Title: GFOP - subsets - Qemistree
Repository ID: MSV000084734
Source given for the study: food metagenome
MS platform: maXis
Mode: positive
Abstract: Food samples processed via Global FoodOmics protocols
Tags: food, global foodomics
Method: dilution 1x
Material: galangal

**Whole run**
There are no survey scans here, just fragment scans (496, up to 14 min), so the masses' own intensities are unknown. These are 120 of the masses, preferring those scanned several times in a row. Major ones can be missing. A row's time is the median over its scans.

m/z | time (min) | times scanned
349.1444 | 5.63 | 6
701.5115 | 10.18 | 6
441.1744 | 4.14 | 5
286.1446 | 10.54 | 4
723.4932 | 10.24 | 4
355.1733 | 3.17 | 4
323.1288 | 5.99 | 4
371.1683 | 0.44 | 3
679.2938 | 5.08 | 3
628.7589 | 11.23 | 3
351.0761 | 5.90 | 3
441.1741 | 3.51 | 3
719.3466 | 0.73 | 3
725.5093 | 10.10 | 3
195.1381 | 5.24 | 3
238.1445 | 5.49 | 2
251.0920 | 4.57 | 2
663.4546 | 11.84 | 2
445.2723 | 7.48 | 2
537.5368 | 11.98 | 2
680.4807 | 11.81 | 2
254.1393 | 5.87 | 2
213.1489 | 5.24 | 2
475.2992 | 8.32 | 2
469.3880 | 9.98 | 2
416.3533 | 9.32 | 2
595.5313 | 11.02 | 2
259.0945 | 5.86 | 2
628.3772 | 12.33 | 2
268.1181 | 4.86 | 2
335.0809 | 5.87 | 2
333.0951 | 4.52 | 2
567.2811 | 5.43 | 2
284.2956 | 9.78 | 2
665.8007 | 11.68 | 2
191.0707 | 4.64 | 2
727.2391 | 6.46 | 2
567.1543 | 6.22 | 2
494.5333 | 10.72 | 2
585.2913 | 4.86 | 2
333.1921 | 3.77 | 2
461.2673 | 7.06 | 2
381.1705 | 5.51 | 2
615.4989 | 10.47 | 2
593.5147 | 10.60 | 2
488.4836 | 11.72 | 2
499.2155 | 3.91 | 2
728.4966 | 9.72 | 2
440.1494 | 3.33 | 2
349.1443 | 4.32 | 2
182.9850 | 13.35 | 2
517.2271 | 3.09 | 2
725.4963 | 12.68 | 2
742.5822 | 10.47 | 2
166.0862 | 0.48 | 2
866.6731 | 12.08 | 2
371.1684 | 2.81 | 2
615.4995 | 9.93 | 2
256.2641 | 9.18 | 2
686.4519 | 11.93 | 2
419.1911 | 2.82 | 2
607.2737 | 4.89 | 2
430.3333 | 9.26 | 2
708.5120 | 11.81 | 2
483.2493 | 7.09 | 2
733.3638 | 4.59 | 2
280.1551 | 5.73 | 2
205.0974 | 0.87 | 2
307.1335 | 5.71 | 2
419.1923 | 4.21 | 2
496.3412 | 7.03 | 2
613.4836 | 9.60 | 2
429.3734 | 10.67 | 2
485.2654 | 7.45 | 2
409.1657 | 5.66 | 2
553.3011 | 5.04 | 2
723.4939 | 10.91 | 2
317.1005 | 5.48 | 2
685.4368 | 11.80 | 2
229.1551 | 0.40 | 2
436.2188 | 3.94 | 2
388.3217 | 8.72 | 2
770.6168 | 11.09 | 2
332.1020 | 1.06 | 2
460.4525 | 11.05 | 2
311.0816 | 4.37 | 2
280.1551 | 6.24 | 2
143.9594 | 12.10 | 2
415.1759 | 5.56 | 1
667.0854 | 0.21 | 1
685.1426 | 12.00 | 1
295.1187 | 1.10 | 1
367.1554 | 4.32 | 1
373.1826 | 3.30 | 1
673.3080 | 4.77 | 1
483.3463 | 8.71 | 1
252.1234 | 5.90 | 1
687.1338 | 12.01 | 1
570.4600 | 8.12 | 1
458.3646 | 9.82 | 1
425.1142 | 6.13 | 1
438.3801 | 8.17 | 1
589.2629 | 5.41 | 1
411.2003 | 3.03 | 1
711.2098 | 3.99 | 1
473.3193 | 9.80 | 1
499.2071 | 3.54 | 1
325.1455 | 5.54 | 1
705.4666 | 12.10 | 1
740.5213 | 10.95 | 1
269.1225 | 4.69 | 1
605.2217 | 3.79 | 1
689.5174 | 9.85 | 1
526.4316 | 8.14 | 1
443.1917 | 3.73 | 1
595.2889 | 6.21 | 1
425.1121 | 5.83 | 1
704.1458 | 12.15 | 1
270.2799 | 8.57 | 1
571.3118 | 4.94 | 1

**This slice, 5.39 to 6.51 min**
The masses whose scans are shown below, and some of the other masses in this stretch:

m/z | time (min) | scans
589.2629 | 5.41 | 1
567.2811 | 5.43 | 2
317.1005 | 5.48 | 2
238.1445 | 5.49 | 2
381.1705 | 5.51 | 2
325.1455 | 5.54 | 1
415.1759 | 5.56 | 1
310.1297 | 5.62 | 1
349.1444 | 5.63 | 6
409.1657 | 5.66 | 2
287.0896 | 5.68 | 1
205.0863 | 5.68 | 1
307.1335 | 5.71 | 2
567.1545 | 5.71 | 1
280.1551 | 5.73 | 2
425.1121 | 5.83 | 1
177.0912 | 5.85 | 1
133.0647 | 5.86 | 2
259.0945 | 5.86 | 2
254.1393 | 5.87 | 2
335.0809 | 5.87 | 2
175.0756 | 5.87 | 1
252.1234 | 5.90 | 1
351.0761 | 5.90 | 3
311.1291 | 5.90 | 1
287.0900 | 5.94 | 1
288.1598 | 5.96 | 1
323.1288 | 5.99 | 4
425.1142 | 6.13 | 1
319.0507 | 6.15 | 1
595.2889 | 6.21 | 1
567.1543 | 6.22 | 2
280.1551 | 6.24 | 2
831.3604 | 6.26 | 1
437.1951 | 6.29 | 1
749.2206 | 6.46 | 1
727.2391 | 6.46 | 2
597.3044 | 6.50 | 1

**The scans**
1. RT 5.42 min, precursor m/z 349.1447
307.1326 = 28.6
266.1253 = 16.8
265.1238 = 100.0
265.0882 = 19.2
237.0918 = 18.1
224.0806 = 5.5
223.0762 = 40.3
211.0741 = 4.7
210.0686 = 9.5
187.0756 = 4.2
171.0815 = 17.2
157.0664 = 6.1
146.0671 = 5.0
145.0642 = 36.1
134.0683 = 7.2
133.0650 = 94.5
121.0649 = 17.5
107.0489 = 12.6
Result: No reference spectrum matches. No confident formula. Mass differences fit C2H2O to 307.1326. Low-mass fragments fit 121.0649 C8H9O+, 107.0489 C7H7O+.

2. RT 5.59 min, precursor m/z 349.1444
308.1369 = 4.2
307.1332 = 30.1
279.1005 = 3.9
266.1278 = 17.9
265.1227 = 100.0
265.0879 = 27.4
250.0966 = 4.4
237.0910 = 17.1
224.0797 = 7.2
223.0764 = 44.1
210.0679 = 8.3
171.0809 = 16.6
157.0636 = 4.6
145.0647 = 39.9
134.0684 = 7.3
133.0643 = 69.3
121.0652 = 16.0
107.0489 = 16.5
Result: Ion formula probably C22H21O4+.
Fragment ions:
107.0489 = C7H7O+
121.0652 = C8H9O+
133.0643 = C9H9O+
145.0647 = C10H9O+
157.0636 = C11H9O+
171.0809 = C12H11O+
237.0910 = C16H13O2+
265.1227 = C18H17O2+ (C4H4O2 lost)
307.1332 = C20H19O3+ (C2H2O lost)

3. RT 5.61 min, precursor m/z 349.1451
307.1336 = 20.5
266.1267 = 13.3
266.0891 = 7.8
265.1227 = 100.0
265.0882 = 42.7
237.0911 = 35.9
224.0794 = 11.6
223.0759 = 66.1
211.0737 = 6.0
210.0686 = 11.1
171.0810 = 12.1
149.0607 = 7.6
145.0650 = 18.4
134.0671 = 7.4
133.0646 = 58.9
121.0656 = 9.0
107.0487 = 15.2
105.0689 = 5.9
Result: Ion formula probably C22H21O4+.
Fragment ions:
105.0689 = C8H9+
107.0487 = C7H7O+
133.0646 = C9H9O+
145.0650 = C10H9O+
171.0810 = C12H11O+
223.0759 = C15H11O2+
237.0911 = C16H13O2+
265.1227 = C18H17O2+ (C4H4O2 lost)

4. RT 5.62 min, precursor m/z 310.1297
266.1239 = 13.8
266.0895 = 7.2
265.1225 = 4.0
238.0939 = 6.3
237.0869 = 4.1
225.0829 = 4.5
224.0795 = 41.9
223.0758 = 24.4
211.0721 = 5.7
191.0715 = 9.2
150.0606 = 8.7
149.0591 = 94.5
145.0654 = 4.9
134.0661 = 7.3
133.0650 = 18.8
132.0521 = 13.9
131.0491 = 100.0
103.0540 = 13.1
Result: Ion formula probably C15H20NO6+.
Fragment ions:
103.0540 = C8H7+
131.0491 = C9H7O+
133.0650 = C9H9O+
145.0654 = C10H9O+
149.0591 = C9H9O2+

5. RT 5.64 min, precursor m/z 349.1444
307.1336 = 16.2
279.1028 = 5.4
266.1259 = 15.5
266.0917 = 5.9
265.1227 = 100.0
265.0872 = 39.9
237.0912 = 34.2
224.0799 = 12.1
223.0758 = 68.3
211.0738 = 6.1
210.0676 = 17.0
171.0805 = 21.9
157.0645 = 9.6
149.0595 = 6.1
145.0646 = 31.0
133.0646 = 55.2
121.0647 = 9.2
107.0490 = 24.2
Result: Ion formula probably C22H21O4+.
Fragment ions:
107.0490 = C7H7O+
121.0647 = C8H9O+
133.0646 = C9H9O+
145.0646 = C10H9O+
149.0595 = C9H9O2+
157.0645 = C11H9O+
171.0805 = C12H11O+
210.0676 = C14H10O2+•
223.0758 = C15H11O2+
237.0912 = C16H13O2+
265.1227 = C18H17O2+ (C4H4O2 lost)
307.1336 = C20H19O3+ (C2H2O lost)

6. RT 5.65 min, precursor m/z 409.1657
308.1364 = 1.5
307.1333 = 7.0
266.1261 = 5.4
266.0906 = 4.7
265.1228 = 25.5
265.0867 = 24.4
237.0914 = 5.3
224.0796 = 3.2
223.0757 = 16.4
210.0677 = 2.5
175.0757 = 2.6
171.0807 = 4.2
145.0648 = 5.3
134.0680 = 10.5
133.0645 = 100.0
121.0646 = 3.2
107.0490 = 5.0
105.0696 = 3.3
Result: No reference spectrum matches. No confident formula.

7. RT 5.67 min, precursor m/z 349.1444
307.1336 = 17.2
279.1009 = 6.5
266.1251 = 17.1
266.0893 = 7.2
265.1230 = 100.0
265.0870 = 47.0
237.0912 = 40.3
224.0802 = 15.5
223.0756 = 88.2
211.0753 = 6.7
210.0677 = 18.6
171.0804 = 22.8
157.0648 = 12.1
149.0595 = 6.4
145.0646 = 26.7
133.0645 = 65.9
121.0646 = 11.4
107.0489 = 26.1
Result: Ion formula probably C22H21O4+.
Fragment ions:
107.0489 = C7H7O+
121.0646 = C8H9O+
133.0645 = C9H9O+
145.0646 = C10H9O+
149.0595 = C9H9O2+
157.0648 = C11H9O+
171.0804 = C12H11O+
210.0677 = C14H10O2+•
211.0753 = C14H11O2+
223.0756 = C15H11O2+
237.0912 = C16H13O2+
279.1009 = C18H15O3+ (C4H6O lost)

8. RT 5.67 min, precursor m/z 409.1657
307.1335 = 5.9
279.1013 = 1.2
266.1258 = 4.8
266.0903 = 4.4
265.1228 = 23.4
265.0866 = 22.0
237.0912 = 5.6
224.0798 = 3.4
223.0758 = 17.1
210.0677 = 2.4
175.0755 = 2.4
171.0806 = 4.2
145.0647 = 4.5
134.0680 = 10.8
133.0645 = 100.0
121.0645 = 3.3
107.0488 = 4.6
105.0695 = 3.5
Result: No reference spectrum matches. No confident formula.

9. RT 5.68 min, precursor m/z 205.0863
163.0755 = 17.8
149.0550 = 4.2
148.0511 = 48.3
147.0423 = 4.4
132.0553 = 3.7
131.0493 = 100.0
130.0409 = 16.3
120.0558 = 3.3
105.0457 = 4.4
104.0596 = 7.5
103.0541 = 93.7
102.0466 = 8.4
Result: The ion is C12H13O3+.
Fragment ions:
103.0541 = C8H7+
130.0409 = C9H6O+•
131.0493 = C9H7O+ (C3H6O2 lost)
148.0511 = C9H8O2+•
163.0755 = C10H11O2+ (C2H2O lost)

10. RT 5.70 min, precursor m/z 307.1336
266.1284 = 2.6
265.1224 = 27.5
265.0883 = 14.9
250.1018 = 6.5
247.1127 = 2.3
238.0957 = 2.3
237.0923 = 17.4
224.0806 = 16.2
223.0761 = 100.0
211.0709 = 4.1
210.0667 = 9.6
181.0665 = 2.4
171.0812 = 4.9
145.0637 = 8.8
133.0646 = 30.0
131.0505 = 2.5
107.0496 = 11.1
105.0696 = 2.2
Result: The ion is C20H19O3+.

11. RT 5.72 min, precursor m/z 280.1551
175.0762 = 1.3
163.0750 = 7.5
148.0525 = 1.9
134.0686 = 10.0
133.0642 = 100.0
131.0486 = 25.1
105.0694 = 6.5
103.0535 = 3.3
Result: Ion C15H22NO4+, likely [M+NH4]+ of C15H18O4; structure open.
Chance of each structure for C15H18O4 [M+NH4]+:
CC=C(C)C(=O)OCC=Cc1ccc(OC)c(O)c1 (in silico) 5%
COc1ccc(C=CCOC(=O)C=C(C)C)cc1O 4%
CC=C(C)C(=O)OCC=Cc1ccc(O)c(OC)c1 3%
not listed 88%
Fragment ions:
105.0694 = C8H9+
131.0486 = C9H7O+
133.0642 = C9H9O+
163.0750 = C10H11O2+

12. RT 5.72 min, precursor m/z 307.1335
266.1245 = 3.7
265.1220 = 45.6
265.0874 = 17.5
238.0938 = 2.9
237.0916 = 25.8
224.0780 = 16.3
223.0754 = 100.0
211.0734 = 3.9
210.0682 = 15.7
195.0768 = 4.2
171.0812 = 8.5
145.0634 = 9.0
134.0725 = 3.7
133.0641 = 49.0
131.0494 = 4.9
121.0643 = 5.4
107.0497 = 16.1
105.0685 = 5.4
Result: The ion is C20H19O3+.
Fragment ions:
107.0497 = C7H7O+
121.0643 = C8H9O+
131.0494 = C9H7O+
133.0641 = C9H9O+
223.0754 = C15H11O2+ (C5H8O lost)
237.0916 = C16H13O2+ (C4H6O lost)
265.1220 = C18H17O2+ (C2H2O lost)

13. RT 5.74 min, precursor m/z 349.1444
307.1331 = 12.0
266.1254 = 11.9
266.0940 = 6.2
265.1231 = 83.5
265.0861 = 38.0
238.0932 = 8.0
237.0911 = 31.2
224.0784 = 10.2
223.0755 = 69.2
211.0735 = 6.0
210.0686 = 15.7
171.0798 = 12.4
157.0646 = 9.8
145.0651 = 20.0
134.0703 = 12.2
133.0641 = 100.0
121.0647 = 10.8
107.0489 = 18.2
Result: Ion formula probably C22H21O4+.
Fragment ions:
107.0489 = C7H7O+
121.0647 = C8H9O+
133.0641 = C9H9O+
145.0651 = C10H9O+
157.0646 = C11H9O+
171.0798 = C12H11O+
223.0755 = C15H11O2+
237.0911 = C16H13O2+
265.0861 = C17H13O3+ (C5H8O lost)
307.1331 = C20H19O3+ (C2H2O lost)

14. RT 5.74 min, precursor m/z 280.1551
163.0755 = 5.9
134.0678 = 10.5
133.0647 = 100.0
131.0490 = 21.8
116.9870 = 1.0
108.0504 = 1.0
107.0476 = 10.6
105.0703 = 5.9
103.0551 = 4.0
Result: Ion C15H22NO4+, likely [M+NH4]+ of C15H18O4; structure open.
Chance of each structure for C15H18O4 [M+NH4]+:
CC=C(C)C(=O)OCC=Cc1ccc(OC)c(O)c1 (in silico) 5%
COc1ccc(C=CCOC(=O)C=C(C)C)cc1O 4%
CC=C(C)C(=O)OCC=Cc1ccc(O)c(OC)c1 3%
not listed 88%
Fragment ions:
105.0703 = C8H9+
131.0490 = C9H7O+
133.0647 = C9H9O+
163.0755 = C10H11O2+

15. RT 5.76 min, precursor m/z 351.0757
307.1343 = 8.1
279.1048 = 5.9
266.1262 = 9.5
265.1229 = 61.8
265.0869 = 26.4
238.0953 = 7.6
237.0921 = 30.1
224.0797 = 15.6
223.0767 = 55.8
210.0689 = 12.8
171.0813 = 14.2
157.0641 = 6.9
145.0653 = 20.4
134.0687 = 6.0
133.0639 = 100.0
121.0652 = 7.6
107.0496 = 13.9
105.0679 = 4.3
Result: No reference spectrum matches. No confident formula. Low-mass fragments fit 121.0652 C8H9O+, 107.0496 C7H7O+.

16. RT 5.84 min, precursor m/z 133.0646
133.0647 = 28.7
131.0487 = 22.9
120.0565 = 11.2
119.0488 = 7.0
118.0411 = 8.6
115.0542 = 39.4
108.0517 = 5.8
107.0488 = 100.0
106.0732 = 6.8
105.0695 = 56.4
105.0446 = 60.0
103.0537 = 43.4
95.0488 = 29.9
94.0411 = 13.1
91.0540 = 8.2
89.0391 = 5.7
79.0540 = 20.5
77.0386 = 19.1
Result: The ion is C9H9O+.
Chance of each structure for C9H8O [M+H]+:
2H-1-Benzopyran, C1=Cc2ccccc2OC1 17%
4-prop-2-ynylphenol, C#CCc1ccc(O)cc1 8%
not listed 75%
Fragment ions:
77.0386 = C6H5+ (C3H4O lost)
79.0540 = C6H7+ (C3H2O lost)
89.0391 = C7H5+ (C2H4O lost)
91.0540 = C7H7+ (C2H2O lost)
94.0411 = C6H6O+•
95.0488 = C6H7O+ (C3H2 lost)
103.0537 = C8H7+ (CH2O lost)
105.0695 = C8H9+ (CO lost)
107.0488 = C7H7O+ (C2H2 lost)
115.0542 = C9H7+ (H2O lost)
119.0488 = C8H7O+ (CH2 lost)
120.0565 = C8H8O+•
133.0647 = precursor

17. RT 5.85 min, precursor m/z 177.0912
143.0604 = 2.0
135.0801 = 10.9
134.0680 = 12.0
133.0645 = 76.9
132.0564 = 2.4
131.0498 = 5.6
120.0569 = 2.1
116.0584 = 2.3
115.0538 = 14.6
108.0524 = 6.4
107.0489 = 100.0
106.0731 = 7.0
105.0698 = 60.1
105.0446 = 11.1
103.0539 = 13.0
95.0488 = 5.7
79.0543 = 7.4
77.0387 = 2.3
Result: The ion is C11H13O2+.
Fragment ions:
79.0543 = C6H7+ (C5H6O2 lost)
95.0488 = C6H7O+ (C5H6O lost)
103.0539 = C8H7+ (C3H6O2 lost)
105.0698 = C8H9+ (C3H4O2 lost)
107.0489 = C7H7O+ (C4H6O lost)
115.0538 = C9H7+ (C2H6O2 lost)
131.0498 = C9H7O+ (C2H6O lost)
133.0645 = C9H9O+ (C2H4O lost)
135.0801 = C9H11O+ (C2H2O lost)

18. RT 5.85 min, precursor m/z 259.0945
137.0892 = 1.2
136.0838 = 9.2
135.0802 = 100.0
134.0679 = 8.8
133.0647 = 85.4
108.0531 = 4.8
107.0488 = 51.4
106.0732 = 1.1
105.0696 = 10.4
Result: Ion C13H16NaO4+, likely [M+Na]+ of C13H16O4; structure open. Another ion of the same compound would help confirm this.
Fragment ions:
105.0696 = C8H9+
107.0488 = C7H7O+
133.0647 = C9H9O+
135.0802 = C9H11O+

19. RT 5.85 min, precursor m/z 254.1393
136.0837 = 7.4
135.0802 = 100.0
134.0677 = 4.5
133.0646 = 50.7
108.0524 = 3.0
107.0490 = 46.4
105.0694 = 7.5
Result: Elutes with scan 18, and together they fit one molecule, C13H16O4, as [M+Na]+ there and [M+NH4]+ here. So this ion is probably C13H20NO4+.
Chance of each structure for C13H16O4 [M+NH4]+:
Dihydrogalangal acetate, CCC(OC(C)=O)c1ccc(OC(C)=O)cc1 17%
not listed 83%
Fragment ions:
105.0694 = C8H9+
107.0490 = C7H7O+
133.0646 = C9H9O+
135.0802 = C9H11O+

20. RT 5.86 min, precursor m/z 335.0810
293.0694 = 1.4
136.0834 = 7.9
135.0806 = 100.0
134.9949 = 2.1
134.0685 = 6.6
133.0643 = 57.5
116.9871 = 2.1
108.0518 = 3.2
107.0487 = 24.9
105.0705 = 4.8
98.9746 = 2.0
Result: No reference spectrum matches. Candidate ion formulas, none certain: C14H15N4O4S+, score 0.37. Low-mass fragments fit 135.0806 C9H11O+, 107.0487 C7H7O+.

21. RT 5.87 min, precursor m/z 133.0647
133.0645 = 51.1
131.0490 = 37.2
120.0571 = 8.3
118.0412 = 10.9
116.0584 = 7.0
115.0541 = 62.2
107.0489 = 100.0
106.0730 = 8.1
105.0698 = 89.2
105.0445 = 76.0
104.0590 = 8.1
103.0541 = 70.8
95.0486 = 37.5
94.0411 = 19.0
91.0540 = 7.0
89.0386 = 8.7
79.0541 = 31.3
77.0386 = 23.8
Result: The ion is C9H9O+.
Chance of each structure for C9H8O [M+H]+:
2H-1-Benzopyran, C1=Cc2ccccc2OC1 17%
4-prop-2-ynylphenol, C#CCc1ccc(O)cc1 8%
not listed 75%
Fragment ions:
77.0386 = C6H5+ (C3H4O lost)
79.0541 = C6H7+ (C3H2O lost)
89.0386 = C7H5+ (C2H4O lost)
91.0540 = C7H7+ (C2H2O lost)
94.0411 = C6H6O+•
95.0486 = C6H7O+ (C3H2 lost)
103.0541 = C8H7+ (CH2O lost)
105.0698 = C8H9+ (CO lost)
107.0489 = C7H7O+ (C2H2 lost)
115.0541 = C9H7+ (H2O lost)
118.0412 = C8H6O+•
133.0645 = precursor

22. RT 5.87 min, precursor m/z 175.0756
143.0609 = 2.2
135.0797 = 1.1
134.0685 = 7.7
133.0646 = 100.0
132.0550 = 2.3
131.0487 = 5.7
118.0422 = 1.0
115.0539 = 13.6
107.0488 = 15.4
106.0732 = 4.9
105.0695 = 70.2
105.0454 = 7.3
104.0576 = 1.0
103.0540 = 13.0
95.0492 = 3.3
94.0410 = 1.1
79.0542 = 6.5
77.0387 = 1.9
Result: The ion is C11H11O2+.
Fragment ions:
79.0542 = C6H7+ (C5H4O2 lost)
103.0540 = C8H7+ (C3H4O2 lost)
105.0695 = C8H9+ (C3H2O2 lost)
107.0488 = C7H7O+ (C4H4O lost)
115.0539 = C9H7+ (C2H4O2 lost)
131.0487 = C9H7O+ (C2H4O lost)
133.0646 = C9H9O+ (C2H2O lost)

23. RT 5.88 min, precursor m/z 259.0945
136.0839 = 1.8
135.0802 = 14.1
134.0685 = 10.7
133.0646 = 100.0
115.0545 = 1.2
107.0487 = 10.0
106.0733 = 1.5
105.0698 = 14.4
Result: Ion C13H16NaO4+, likely [M+Na]+ of C13H16O4; structure open. Another ion of the same compound would help confirm this.
Fragment ions:
105.0698 = C8H9+
107.0487 = C7H7O+
133.0646 = C9H9O+
135.0802 = C9H11O+

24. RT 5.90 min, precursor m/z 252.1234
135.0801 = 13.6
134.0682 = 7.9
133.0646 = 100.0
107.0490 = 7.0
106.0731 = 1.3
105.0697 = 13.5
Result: The ion is C13H18NO4+.
Fragment ions:
105.0697 = C8H9+
107.0490 = C7H7O+
133.0646 = C9H9O+
135.0801 = C9H11O+

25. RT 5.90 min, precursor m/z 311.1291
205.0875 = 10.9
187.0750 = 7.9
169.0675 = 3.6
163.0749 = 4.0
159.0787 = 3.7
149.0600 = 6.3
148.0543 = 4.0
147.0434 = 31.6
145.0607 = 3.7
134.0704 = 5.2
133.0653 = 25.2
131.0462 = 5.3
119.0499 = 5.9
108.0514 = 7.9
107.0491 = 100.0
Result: Tentatively 5-hydroxy-1,7-bis(4-hydroxyphenyl)hepta-4,6-dien-3-one, O=C(C=C(O)C=Cc1ccc(O)cc1)CCc1ccc(O)cc1 (C19H18O4, [M+H]+).
Chance of each structure for C19H18O4 [M+H]+:
5-hydroxy-1,7-bis(4-hydroxyphenyl)hepta-4,6-dien-3-one, O=C(C=C(O)C=Cc1ccc(O)cc1)CCc1ccc(O)cc1 67%
O=C1C=C(c2ccc(O)cc2)OC(CCc2ccc(O)cc2)C1 5%
not listed 28%
Fragment ions:
107.0491 = C7H7O+
119.0499 = C8H7O+
133.0653 = C9H9O+
147.0434 = C9H7O2+
149.0600 = C9H9O2+
187.0750 = C12H11O2+

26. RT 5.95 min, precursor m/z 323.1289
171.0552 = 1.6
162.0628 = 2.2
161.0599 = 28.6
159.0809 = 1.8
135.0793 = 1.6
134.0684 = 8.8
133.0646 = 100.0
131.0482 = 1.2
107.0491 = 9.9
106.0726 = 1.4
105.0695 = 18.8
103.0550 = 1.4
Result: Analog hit: Bisdemethoxycurcumin | O=C(C=Cc1ccc(O)cc1)CC(=O)C=Cc1ccc(O)cc1 | [M+H]+ | delta +14.0157 | +CH2. (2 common, 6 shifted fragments) Formula C20H18O4, [M+H]+. Most simply one more CH2 (methylated form or homolog), position undetermined. The link is tentative.
Fragment ions:
105.0695 = C8H9+
107.0491 = C7H7O+
131.0482 = C9H7O+
133.0646 = C9H9O+
135.0793 = C9H11O+
161.0599 = C10H9O2+

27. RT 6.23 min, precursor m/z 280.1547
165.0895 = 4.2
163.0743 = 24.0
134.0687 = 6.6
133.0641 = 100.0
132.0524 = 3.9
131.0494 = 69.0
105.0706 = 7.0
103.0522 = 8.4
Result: Ion C15H22NO4+, likely [M+NH4]+ of C15H18O4; structure open.
Chance of each structure for C15H18O4 [M+NH4]+:
CC=C(C)C(=O)OCC=Cc1ccc(OC)c(O)c1 (in silico) 5%
COc1ccc(C=CCOC(=O)C=C(C)C)cc1O 4%
CC=C(C)C(=O)OCC=Cc1ccc(O)c(OC)c1 3%
not listed 88%
Fragment ions:
105.0706 = C8H9+
131.0494 = C9H7O+
133.0641 = C9H9O+
163.0743 = C10H11O2+

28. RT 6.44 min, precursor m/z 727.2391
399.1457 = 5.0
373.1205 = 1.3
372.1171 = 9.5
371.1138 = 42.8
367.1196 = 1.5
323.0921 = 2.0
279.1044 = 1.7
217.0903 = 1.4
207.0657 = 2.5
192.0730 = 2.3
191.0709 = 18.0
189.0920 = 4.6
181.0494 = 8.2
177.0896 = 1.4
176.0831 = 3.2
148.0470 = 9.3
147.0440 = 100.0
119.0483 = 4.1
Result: Ion formula probably C40H39O13+.
Fragment ions:
119.0483 = C8H7O+
147.0440 = C9H7O2+
181.0494 = C9H9O4+
191.0709 = C11H11O3+

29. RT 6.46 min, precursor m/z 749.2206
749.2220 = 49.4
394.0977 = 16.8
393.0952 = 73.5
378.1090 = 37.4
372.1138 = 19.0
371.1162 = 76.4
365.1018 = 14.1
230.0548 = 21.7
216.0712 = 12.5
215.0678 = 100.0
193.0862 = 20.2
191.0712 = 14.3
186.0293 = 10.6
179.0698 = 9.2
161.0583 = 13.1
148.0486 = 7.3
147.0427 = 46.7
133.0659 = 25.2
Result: Ion C40H38NaO13+, likely [M+Na]+ of C40H38O13; structure open.
Fragment ions:
179.0698 = C10H11O3+
186.0293 = C9H7NaO3+•
193.0862 = C11H13O3+
215.0678 = C11H12NaO3+
230.0548 = C11H11NaO4+•
365.1018 = C21H17O6+
372.1138 = C27H16O2+•
378.1090 = C22H18O6+•
749.2220 = precursor

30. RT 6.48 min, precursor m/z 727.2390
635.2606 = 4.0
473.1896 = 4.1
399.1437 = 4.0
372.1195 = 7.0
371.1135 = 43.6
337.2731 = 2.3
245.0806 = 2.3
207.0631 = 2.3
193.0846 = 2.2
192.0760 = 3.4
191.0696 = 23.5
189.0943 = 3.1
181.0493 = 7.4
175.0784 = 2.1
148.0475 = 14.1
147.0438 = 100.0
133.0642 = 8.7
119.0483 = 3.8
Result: Comes out with scan 29, and the two masses fit one molecule, C40H38O13, as [M+Na]+ there and [M+H]+ here. So this ion is probably C40H39O13+.
Fragment ions:
133.0642 = C9H9O+
147.0438 = C9H7O2+
181.0493 = C9H9O4+
191.0696 = C11H11O3+
399.1437 = C22H23O7+

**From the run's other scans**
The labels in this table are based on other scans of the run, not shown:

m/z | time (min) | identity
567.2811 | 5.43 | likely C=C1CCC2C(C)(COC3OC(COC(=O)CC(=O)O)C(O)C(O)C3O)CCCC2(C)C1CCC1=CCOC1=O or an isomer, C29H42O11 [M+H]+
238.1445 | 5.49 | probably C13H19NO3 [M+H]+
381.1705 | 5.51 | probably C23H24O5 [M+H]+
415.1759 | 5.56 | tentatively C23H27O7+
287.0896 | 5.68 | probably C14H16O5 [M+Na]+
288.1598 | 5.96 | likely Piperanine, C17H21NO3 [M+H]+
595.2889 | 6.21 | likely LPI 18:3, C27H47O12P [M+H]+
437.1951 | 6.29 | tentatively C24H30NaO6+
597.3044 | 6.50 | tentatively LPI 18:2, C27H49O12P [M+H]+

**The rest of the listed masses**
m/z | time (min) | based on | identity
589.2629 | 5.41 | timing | probably [M+Na]+ of the molecule that gives 567.2811 (C29H42O11)
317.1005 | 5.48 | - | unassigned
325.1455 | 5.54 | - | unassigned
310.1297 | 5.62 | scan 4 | tentatively C15H20NO6+
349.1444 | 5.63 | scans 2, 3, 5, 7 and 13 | tentatively C22H21O4+
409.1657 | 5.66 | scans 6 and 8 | unassigned
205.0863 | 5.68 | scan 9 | C12H13O3+
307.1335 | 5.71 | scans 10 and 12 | probably C20H19O3+
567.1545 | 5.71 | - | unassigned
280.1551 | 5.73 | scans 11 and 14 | probably C15H18O4 [M+NH4]+
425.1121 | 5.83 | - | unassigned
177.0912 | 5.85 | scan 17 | C11H13O2+
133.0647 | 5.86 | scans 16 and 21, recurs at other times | C9H9O+ (perhaps background, or a peak's tail)
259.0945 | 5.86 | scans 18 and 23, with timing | probably [M+Na]+ of the molecule that gives 254.1393 (C13H16O4)
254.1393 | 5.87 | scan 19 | probably C13H16O4 [M+NH4]+
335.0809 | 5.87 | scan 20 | unassigned
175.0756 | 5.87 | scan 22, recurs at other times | C11H11O2+ (perhaps background, or a peak's tail)
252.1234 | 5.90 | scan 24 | C13H18NO4+
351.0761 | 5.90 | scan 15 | unassigned
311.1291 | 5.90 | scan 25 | tentatively 5-hydroxy-1,7-bis(4-hydroxyphenyl)hepta-4,6-dien-3-one, C19H18O4 [M+H]+
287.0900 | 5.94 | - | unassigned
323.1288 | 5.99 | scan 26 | probably C20H18O4 [M+H]+
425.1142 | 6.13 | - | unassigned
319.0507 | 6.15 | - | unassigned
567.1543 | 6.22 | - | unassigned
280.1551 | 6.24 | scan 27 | probably C15H18O4 [M+NH4]+
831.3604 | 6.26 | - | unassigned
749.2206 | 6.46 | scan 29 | probably C40H38O13 [M+Na]+
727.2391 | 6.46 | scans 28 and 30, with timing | probably [M+H]+ of the molecule that gives 749.2206 (C40H38O13)

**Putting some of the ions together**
- At 5.43 min, 2 masses probably come from one molecule, likely C=C1CCC2C(C)(COC3OC(COC(=O)CC(=O)O)C(O)C(O)C3O)CCCC2(C)C1CCC1=CCOC1=O or an isomer (C29H42O11): 567.2811 [M+H]+ and 589.2629 [M+Na]+.
- At 5.87 min, 2 masses probably come from one molecule, C13H16O4: 254.1393 [M+NH4]+ and 259.0945 [M+Na]+.
- At 6.46 min, 2 masses probably come from one molecule, C40H38O13: 749.2206 [M+Na]+ and 727.2391 [M+H]+.